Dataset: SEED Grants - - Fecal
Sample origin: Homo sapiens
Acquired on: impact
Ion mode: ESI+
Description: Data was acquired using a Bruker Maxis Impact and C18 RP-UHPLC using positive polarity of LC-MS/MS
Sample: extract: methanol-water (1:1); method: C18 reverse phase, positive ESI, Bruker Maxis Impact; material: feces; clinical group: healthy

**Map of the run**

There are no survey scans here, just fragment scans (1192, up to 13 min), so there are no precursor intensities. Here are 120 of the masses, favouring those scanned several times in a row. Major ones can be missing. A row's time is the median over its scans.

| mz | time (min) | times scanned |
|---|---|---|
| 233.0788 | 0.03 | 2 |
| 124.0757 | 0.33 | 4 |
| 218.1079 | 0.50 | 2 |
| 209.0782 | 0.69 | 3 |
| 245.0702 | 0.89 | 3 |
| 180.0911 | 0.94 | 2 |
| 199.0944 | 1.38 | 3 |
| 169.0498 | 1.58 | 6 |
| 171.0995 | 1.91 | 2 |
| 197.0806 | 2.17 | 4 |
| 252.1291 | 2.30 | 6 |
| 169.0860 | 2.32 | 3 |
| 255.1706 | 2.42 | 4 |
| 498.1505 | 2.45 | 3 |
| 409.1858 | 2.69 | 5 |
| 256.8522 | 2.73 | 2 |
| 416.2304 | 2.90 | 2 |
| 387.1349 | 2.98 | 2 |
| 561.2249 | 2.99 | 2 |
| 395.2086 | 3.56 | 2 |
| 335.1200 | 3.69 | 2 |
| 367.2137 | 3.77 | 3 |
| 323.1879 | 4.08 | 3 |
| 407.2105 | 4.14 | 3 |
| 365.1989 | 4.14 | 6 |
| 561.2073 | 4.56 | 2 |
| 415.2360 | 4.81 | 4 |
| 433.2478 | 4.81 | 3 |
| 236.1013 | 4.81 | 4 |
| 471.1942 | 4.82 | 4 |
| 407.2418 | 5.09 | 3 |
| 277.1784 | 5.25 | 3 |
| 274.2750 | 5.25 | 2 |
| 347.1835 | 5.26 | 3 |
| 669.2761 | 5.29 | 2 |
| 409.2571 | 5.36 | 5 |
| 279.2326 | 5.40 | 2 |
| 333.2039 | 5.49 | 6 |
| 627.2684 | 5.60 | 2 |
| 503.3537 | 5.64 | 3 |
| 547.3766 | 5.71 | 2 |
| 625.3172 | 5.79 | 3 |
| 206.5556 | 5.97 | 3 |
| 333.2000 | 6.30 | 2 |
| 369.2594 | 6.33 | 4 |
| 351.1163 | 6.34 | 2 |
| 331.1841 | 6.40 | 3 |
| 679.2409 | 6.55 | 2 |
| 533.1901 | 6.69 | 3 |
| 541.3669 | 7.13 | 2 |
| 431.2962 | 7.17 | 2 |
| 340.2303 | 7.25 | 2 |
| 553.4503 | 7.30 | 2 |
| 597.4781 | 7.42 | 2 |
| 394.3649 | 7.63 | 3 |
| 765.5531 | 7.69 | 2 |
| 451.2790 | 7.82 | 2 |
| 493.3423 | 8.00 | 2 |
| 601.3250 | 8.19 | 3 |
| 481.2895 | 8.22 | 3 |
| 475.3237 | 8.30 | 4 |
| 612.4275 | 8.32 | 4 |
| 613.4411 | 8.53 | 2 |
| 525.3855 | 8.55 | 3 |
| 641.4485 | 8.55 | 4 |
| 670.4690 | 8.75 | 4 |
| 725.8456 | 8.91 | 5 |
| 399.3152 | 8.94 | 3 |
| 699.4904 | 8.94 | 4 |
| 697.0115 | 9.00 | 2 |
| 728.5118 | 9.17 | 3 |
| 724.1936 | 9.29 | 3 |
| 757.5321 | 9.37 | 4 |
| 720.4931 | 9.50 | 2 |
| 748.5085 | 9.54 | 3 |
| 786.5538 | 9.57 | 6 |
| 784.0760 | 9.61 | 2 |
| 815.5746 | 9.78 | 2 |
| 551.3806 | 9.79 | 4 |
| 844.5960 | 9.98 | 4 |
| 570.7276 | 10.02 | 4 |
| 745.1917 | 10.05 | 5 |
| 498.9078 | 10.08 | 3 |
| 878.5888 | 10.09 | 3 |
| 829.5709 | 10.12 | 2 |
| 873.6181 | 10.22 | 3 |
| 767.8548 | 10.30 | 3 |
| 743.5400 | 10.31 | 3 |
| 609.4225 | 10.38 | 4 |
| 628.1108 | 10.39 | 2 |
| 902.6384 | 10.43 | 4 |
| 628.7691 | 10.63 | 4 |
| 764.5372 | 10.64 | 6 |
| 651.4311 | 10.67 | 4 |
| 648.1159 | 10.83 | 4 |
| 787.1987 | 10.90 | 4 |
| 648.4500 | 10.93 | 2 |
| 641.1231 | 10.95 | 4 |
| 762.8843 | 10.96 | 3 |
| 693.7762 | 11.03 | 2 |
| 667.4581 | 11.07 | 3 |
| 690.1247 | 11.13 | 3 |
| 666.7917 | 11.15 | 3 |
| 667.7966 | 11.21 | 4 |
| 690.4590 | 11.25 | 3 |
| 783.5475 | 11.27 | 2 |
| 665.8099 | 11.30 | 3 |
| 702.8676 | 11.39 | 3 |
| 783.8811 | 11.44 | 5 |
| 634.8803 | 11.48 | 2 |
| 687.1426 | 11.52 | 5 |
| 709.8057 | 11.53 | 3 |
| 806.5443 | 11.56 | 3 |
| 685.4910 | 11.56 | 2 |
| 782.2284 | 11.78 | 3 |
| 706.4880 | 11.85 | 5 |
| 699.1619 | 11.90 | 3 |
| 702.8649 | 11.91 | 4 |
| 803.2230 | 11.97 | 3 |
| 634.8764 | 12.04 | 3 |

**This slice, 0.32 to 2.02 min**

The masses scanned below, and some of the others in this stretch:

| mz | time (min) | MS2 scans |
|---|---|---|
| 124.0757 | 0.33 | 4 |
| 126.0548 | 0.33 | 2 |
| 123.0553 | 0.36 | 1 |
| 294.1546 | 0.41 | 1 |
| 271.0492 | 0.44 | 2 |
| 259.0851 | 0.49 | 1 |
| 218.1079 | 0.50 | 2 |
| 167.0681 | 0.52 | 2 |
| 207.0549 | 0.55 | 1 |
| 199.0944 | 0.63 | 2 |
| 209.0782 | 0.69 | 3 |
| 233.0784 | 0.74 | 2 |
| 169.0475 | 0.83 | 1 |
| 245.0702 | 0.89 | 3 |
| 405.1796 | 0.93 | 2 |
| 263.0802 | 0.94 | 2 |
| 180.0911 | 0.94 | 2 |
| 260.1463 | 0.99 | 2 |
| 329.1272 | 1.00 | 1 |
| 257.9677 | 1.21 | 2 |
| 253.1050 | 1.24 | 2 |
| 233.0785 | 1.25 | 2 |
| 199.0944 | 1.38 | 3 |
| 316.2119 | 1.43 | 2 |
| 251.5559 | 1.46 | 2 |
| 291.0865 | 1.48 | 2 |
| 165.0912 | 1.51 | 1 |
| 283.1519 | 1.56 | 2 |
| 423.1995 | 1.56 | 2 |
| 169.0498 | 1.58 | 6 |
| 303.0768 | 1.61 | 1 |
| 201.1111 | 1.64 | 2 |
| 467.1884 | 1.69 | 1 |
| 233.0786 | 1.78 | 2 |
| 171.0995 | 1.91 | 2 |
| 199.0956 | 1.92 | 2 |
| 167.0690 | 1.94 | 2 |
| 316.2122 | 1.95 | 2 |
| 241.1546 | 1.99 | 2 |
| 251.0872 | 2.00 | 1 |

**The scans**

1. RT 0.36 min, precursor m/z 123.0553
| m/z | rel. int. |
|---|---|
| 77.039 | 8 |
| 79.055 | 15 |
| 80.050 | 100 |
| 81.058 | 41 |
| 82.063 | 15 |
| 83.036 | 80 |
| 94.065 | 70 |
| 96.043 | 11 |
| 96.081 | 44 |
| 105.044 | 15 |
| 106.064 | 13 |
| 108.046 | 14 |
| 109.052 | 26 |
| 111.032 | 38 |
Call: C6H7N2O+; most likely C6H6N2O as [M+H]+. No structure assigned. (p = 0.86).
Structure candidates for C6H6N2O [M+H]+, most likely first:
0.21 Nicotinamide, NC(=O)c1cccnc1
0.79 none of these
Assigned peaks:
105.044: C6H5N2+ (H2O lost)
96.043: C5H6NO+ (HCN lost)
80.050: C5H6N+ (HNCO lost)

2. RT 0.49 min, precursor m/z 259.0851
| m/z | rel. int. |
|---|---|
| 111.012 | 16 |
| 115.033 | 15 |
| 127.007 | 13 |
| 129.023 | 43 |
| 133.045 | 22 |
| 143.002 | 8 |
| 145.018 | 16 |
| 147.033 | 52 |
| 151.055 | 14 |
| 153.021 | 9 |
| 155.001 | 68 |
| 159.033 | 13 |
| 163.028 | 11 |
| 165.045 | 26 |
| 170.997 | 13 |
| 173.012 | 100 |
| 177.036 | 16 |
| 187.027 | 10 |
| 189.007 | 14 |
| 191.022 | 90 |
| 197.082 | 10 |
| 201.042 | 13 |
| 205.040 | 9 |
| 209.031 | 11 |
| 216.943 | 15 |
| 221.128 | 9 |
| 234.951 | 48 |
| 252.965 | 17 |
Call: Tentative formulas, best first: C9H15N4O3S+ 0.12. Mass differences fit C5H8 to 191.022.

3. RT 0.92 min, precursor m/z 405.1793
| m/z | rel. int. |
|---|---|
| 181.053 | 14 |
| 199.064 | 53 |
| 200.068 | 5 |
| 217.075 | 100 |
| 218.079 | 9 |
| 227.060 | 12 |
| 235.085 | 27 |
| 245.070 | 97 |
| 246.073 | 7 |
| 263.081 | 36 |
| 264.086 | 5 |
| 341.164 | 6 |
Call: Tentative formulas, best first: C19H25N4O6+ 0.17.

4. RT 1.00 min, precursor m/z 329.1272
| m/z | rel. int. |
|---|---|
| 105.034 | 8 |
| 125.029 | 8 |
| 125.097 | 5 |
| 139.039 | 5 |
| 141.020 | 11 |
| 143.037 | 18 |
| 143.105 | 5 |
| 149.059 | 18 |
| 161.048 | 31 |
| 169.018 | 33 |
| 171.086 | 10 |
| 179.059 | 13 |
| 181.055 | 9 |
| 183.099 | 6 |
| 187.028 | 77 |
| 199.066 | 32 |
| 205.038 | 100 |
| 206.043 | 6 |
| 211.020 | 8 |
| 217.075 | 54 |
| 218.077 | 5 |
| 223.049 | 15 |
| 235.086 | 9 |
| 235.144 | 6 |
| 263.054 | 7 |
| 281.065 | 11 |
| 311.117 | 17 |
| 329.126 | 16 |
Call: Likely metal adduct ion. (p = 0.60)

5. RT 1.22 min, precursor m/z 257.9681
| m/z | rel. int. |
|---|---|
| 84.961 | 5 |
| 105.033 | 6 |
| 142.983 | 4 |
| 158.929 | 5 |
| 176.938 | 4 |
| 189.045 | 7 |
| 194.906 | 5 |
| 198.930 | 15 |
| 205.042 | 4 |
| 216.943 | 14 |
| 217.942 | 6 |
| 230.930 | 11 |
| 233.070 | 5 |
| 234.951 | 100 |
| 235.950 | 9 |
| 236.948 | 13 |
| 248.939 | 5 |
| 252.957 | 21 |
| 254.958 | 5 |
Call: Likely inorganic or metal-containing ion. (p = 0.80)

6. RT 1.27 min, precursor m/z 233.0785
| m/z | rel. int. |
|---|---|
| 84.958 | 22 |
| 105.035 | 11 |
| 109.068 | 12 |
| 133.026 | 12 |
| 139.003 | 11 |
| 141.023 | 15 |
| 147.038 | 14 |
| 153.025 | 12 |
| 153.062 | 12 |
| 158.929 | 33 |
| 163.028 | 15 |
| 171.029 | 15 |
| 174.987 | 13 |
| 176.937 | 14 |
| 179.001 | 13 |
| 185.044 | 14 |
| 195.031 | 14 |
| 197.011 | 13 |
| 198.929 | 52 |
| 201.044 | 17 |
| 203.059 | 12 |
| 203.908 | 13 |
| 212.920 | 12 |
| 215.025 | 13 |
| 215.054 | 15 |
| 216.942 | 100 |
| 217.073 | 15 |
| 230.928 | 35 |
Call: Likely inorganic or metal-containing ion. A better scan would help confirm this. (p = 0.78)

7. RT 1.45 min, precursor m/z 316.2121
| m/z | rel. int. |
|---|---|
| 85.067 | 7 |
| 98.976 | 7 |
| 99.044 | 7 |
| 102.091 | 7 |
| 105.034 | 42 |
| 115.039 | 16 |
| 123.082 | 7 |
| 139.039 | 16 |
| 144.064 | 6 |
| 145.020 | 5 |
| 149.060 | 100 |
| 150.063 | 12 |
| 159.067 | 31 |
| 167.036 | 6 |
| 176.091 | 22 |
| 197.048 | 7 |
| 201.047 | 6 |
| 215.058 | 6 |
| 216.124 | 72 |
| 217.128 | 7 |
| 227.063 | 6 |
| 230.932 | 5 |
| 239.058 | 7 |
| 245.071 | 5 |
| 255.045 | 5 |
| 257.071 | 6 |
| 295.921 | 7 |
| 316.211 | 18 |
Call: Tentatively COC(=O)CCC(=O)OCCN1C(C)(C)CC(O)CC1(C)C or a related isomer (C16H29NO5, [M+H]+). (p = 0.52).
Structure candidates for C16H29NO5 [M+H]+, most likely first:
0.41 COC(=O)CCC(=O)OCCN1C(C)(C)CC(O)CC1(C)C
0.07 C=C(CC(=O)OC)OOCCN1C(C)(C)CC(O)CC1(C)C
0.05 COC(=O)CCC(=O)OCCN1C(C)(C)CCC(O)C1(C)C
0.47 none of these
Assigned peaks:
316.211: precursor
216.124: C10H18NO4+ (C6H12O lost)
176.091: C7H14NO4+ (C9H16O lost)
167.036: C8H7O4+
159.067: C7H11O4+ (C9H19NO lost)
149.060: C9H9O2+
144.064: C6H10NO3+ (C10H20O2 lost)
139.039: C7H7O3+
123.082: C8H11O+ (C8H19NO4 lost)
115.039: C5H7O3+
105.034: C7H5O+
102.091: C5H12NO+
99.044: C5H7O2+

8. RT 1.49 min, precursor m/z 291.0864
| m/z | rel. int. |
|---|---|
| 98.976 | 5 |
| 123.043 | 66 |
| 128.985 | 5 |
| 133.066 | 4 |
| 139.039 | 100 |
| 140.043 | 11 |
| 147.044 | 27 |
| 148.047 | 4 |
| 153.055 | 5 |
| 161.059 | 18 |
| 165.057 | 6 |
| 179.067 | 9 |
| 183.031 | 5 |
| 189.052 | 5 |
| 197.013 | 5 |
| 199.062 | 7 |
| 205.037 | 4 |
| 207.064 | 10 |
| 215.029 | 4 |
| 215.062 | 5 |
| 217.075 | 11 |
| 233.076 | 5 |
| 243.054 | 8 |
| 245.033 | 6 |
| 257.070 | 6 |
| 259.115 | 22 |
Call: Likely epicatechin, Oc1cc(O)c2c(c1)OC(c1ccc(O)c(O)c1)C(O)C2 (C15H14O6, [M+H]+). (p = 0.77). Likely class: Flavonoids.
Structure candidates for C15H14O6 [M+H]+, most likely first:
0.77 epicatechin, Oc1cc(O)c2c(c1)OC(c1ccc(O)c(O)c1)C(O)C2
0.23 none of these
Assigned peaks:
207.064: C11H11O4+ (C4H4O2 lost)
199.062: C9H11O5+ (C6H4O lost)
183.031: C8H7O5+ (C7H8O lost)
161.059: C10H9O2+ (C5H6O4 lost)
153.055: C8H9O3+ (C7H6O3 lost)
147.044: C9H7O2+ (C6H8O4 lost)
139.039: C7H7O3+ (C8H8O3 lost)
133.066: C9H9O+ (C6H6O5 lost)
123.043: C7H7O2+ (C8H8O4 lost)

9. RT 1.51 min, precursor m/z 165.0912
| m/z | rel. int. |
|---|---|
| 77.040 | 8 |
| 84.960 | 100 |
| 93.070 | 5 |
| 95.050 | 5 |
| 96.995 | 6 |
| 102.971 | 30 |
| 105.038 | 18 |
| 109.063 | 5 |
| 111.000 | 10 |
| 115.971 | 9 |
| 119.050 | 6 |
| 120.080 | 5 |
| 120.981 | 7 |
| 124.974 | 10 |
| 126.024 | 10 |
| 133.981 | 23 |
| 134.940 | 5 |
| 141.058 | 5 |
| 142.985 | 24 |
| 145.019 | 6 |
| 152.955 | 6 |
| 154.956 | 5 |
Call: C10H13O2+; most likely C10H12O2 as [M+H]+. No structure assigned. Some main peaks are unassigned, so the spectrum may be mixed.

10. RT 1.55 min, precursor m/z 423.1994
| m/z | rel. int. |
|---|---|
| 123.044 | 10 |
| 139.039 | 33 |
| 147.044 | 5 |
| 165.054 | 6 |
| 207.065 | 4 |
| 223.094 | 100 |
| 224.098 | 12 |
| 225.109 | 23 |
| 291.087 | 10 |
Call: Ion formula probably C20H32NaO8+. (p = 0.86). Likely class: Macrolides and analogues.
Assigned peaks:
291.087: C13H16NaO6+ (C7H16O2 lost)
225.109: C10H18NaO4+ (C10H14O4 lost)
223.094: C10H16NaO4+
147.044: C9H7O2+
139.039: C7H7O3+
123.044: C7H7O2+

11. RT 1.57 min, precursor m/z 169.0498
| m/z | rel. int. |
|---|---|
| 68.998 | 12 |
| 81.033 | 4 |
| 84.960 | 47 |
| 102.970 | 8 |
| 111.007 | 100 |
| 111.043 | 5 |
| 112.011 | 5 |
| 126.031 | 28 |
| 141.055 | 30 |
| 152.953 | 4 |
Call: Tentatively 2,6-Dimethoxyquinone, COC1=CC(=O)C=C(OC)C1=O (C8H8O4, [M+H]+). (p = 0.59). Likely class: Organooxygen compounds.
Structure candidates for C8H8O4 [M+H]+, most likely first:
0.59 2,6-Dimethoxyquinone, COC1=CC(=O)C=C(OC)C1=O
0.14 2,5-Dimethoxy-1,4-benzoquinone, COC1=CC(=O)C(OC)=CC1=O
0.05 4,5-dimethoxycyclohexa-3,5-diene-1,2-dione, COC1=CC(=O)C(=O)C=C1OC
0.04 3,5-dimethoxycyclohexa-3,5-diene-1,2-dione, COC1=CC(=O)C(=O)C(OC)=C1
0.18 none of these
Assigned peaks:
141.055: C7H9O3+ (CO lost)
111.043: C6H7O2+ (C2H2O2 lost)
111.007: C5H3O3+ (C3H6O lost)
81.033: C5H5O+ (C3H4O3 lost)
68.998: C3HO2+ (C5H8O2 lost)

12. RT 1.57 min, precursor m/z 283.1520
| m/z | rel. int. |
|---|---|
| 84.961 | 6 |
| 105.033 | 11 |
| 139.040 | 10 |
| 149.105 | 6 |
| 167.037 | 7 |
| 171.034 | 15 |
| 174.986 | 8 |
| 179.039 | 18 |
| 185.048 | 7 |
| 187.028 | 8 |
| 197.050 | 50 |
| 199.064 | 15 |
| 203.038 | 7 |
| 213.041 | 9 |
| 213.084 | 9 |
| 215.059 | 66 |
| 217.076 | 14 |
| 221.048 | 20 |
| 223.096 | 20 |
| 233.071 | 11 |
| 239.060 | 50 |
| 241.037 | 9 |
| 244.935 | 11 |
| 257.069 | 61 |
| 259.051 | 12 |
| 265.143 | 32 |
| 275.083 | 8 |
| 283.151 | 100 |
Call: Ion formula probably C13H24NaO5+. Some main peaks are unassigned, so the spectrum may be mixed.

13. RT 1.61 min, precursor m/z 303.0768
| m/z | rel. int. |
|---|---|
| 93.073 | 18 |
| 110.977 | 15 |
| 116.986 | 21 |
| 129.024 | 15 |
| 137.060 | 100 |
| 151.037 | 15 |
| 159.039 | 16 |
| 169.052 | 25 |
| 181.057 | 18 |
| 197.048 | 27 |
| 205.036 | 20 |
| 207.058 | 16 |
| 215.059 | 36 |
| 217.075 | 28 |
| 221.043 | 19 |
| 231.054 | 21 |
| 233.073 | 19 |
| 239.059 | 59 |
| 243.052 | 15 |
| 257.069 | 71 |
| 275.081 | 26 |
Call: Tentative formulas, best first: C10H15N4O5S+ 0.29. Mass differences fit CO to 275.081, CH2O2 + H2O to 239.059, C3H2O3 to 217.075.

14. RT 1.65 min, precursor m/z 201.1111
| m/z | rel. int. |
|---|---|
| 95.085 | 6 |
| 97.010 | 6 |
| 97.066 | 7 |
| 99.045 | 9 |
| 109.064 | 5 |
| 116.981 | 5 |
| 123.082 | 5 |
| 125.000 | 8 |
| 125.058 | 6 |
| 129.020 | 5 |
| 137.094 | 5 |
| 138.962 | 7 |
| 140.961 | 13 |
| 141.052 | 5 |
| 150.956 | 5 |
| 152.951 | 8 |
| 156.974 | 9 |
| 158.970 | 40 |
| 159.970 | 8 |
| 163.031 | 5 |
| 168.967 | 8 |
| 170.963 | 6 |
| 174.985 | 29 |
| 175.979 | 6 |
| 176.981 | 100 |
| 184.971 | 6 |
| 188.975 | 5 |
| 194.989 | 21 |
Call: Ion formula probably C10H17O4+. The call may need more than this one scan. Some main peaks are unassigned, so the spectrum may be mixed.

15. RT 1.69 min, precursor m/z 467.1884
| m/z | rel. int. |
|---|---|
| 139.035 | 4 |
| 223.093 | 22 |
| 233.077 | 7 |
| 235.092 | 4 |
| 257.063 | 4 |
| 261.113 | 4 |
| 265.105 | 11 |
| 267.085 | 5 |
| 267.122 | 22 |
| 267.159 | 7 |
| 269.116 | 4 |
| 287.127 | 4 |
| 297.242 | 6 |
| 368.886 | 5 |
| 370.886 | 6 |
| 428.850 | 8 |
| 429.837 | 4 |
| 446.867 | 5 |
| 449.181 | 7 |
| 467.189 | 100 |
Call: Mass differences fit H2O to 449.181, C6H12O6 to 287.127.

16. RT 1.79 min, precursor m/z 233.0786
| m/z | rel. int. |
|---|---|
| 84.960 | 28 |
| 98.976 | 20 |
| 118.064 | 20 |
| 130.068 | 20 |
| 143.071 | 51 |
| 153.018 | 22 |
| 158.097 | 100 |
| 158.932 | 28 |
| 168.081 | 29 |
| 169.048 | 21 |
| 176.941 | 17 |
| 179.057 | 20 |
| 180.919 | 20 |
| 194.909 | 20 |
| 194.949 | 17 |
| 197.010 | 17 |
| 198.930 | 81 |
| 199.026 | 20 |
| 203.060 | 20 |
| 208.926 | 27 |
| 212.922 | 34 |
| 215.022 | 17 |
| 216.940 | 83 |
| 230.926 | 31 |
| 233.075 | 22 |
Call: Composition C11H14NaO4+; not identified further. This ion alone may not settle the call. Some main peaks are unassigned, so the spectrum may be mixed.

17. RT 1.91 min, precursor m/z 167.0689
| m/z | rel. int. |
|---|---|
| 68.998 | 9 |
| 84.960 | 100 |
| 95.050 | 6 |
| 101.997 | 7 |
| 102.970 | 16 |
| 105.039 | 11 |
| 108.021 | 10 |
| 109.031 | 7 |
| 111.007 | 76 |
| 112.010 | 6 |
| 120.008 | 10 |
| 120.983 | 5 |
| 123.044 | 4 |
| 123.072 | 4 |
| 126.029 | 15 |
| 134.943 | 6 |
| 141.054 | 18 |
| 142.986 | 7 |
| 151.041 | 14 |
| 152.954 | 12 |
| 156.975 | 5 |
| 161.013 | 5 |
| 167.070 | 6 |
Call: Ion formula probably C9H11O3+. A better scan would help confirm this. Some main peaks are unassigned, so the spectrum may be mixed.

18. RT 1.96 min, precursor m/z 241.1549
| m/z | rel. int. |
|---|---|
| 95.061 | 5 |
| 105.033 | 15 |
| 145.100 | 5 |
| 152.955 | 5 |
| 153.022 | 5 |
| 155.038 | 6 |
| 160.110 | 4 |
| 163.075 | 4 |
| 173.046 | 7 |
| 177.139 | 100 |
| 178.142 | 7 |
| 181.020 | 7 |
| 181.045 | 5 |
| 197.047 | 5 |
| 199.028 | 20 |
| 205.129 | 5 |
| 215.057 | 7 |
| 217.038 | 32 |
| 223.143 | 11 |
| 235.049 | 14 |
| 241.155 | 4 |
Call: Mass differences fit H2O to 223.143, CH2O2 + H2O to 177.139.

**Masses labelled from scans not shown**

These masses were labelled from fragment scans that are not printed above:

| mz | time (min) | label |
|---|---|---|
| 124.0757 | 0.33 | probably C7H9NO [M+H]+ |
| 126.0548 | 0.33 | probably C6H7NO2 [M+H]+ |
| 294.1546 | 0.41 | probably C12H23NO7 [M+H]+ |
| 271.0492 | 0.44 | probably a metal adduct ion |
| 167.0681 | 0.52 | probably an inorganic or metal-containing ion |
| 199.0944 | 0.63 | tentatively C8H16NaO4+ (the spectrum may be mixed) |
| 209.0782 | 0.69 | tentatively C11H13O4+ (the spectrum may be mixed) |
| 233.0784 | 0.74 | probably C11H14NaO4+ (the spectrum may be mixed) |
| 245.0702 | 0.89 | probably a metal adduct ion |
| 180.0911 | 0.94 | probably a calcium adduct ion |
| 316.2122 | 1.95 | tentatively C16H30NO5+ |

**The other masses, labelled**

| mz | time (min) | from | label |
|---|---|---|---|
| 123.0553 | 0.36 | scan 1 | probably C6H6N2O [M+H]+ |
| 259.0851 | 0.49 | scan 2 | unlabelled |
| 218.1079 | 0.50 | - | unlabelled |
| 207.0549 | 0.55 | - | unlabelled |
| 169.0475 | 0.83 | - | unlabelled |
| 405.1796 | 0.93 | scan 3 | unlabelled |
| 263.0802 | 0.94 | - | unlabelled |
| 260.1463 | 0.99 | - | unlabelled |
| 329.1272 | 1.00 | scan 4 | probably a metal adduct ion |
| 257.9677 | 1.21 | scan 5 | probably an inorganic or metal-containing ion |
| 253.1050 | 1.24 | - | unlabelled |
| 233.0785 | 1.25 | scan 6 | probably an inorganic or metal-containing ion |
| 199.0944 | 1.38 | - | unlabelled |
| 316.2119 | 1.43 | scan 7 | tentatively COC(=O)CCC(=O)OCCN1C(C)(C)CC(O)CC1(C)C or an isomer, C16H29NO5 [M+H]+, usually a lab contaminant |
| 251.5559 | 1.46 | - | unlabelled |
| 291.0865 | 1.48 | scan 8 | likely epicatechin, C15H14O6 [M+H]+ |
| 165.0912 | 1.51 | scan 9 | probably C10H12O2 [M+H]+ (the spectrum may be mixed) |
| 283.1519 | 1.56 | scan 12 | tentatively C13H24NaO5+ (the spectrum may be mixed) |
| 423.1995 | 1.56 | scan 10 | tentatively C20H32NaO8+ |
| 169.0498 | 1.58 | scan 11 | tentatively 2,6-Dimethoxyquinone, C8H8O4 [M+H]+ |
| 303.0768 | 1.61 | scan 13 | unlabelled |
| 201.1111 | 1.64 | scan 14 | tentatively C10H17O4+ (the spectrum may be mixed) |
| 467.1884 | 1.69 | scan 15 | unlabelled |
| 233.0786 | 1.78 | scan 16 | probably C11H14NaO4+ (the spectrum may be mixed) |
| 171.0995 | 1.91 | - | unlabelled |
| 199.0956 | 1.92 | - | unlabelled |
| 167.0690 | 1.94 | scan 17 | tentatively C9H11O3+ (the spectrum may be mixed) |
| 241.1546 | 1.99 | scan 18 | unlabelled |
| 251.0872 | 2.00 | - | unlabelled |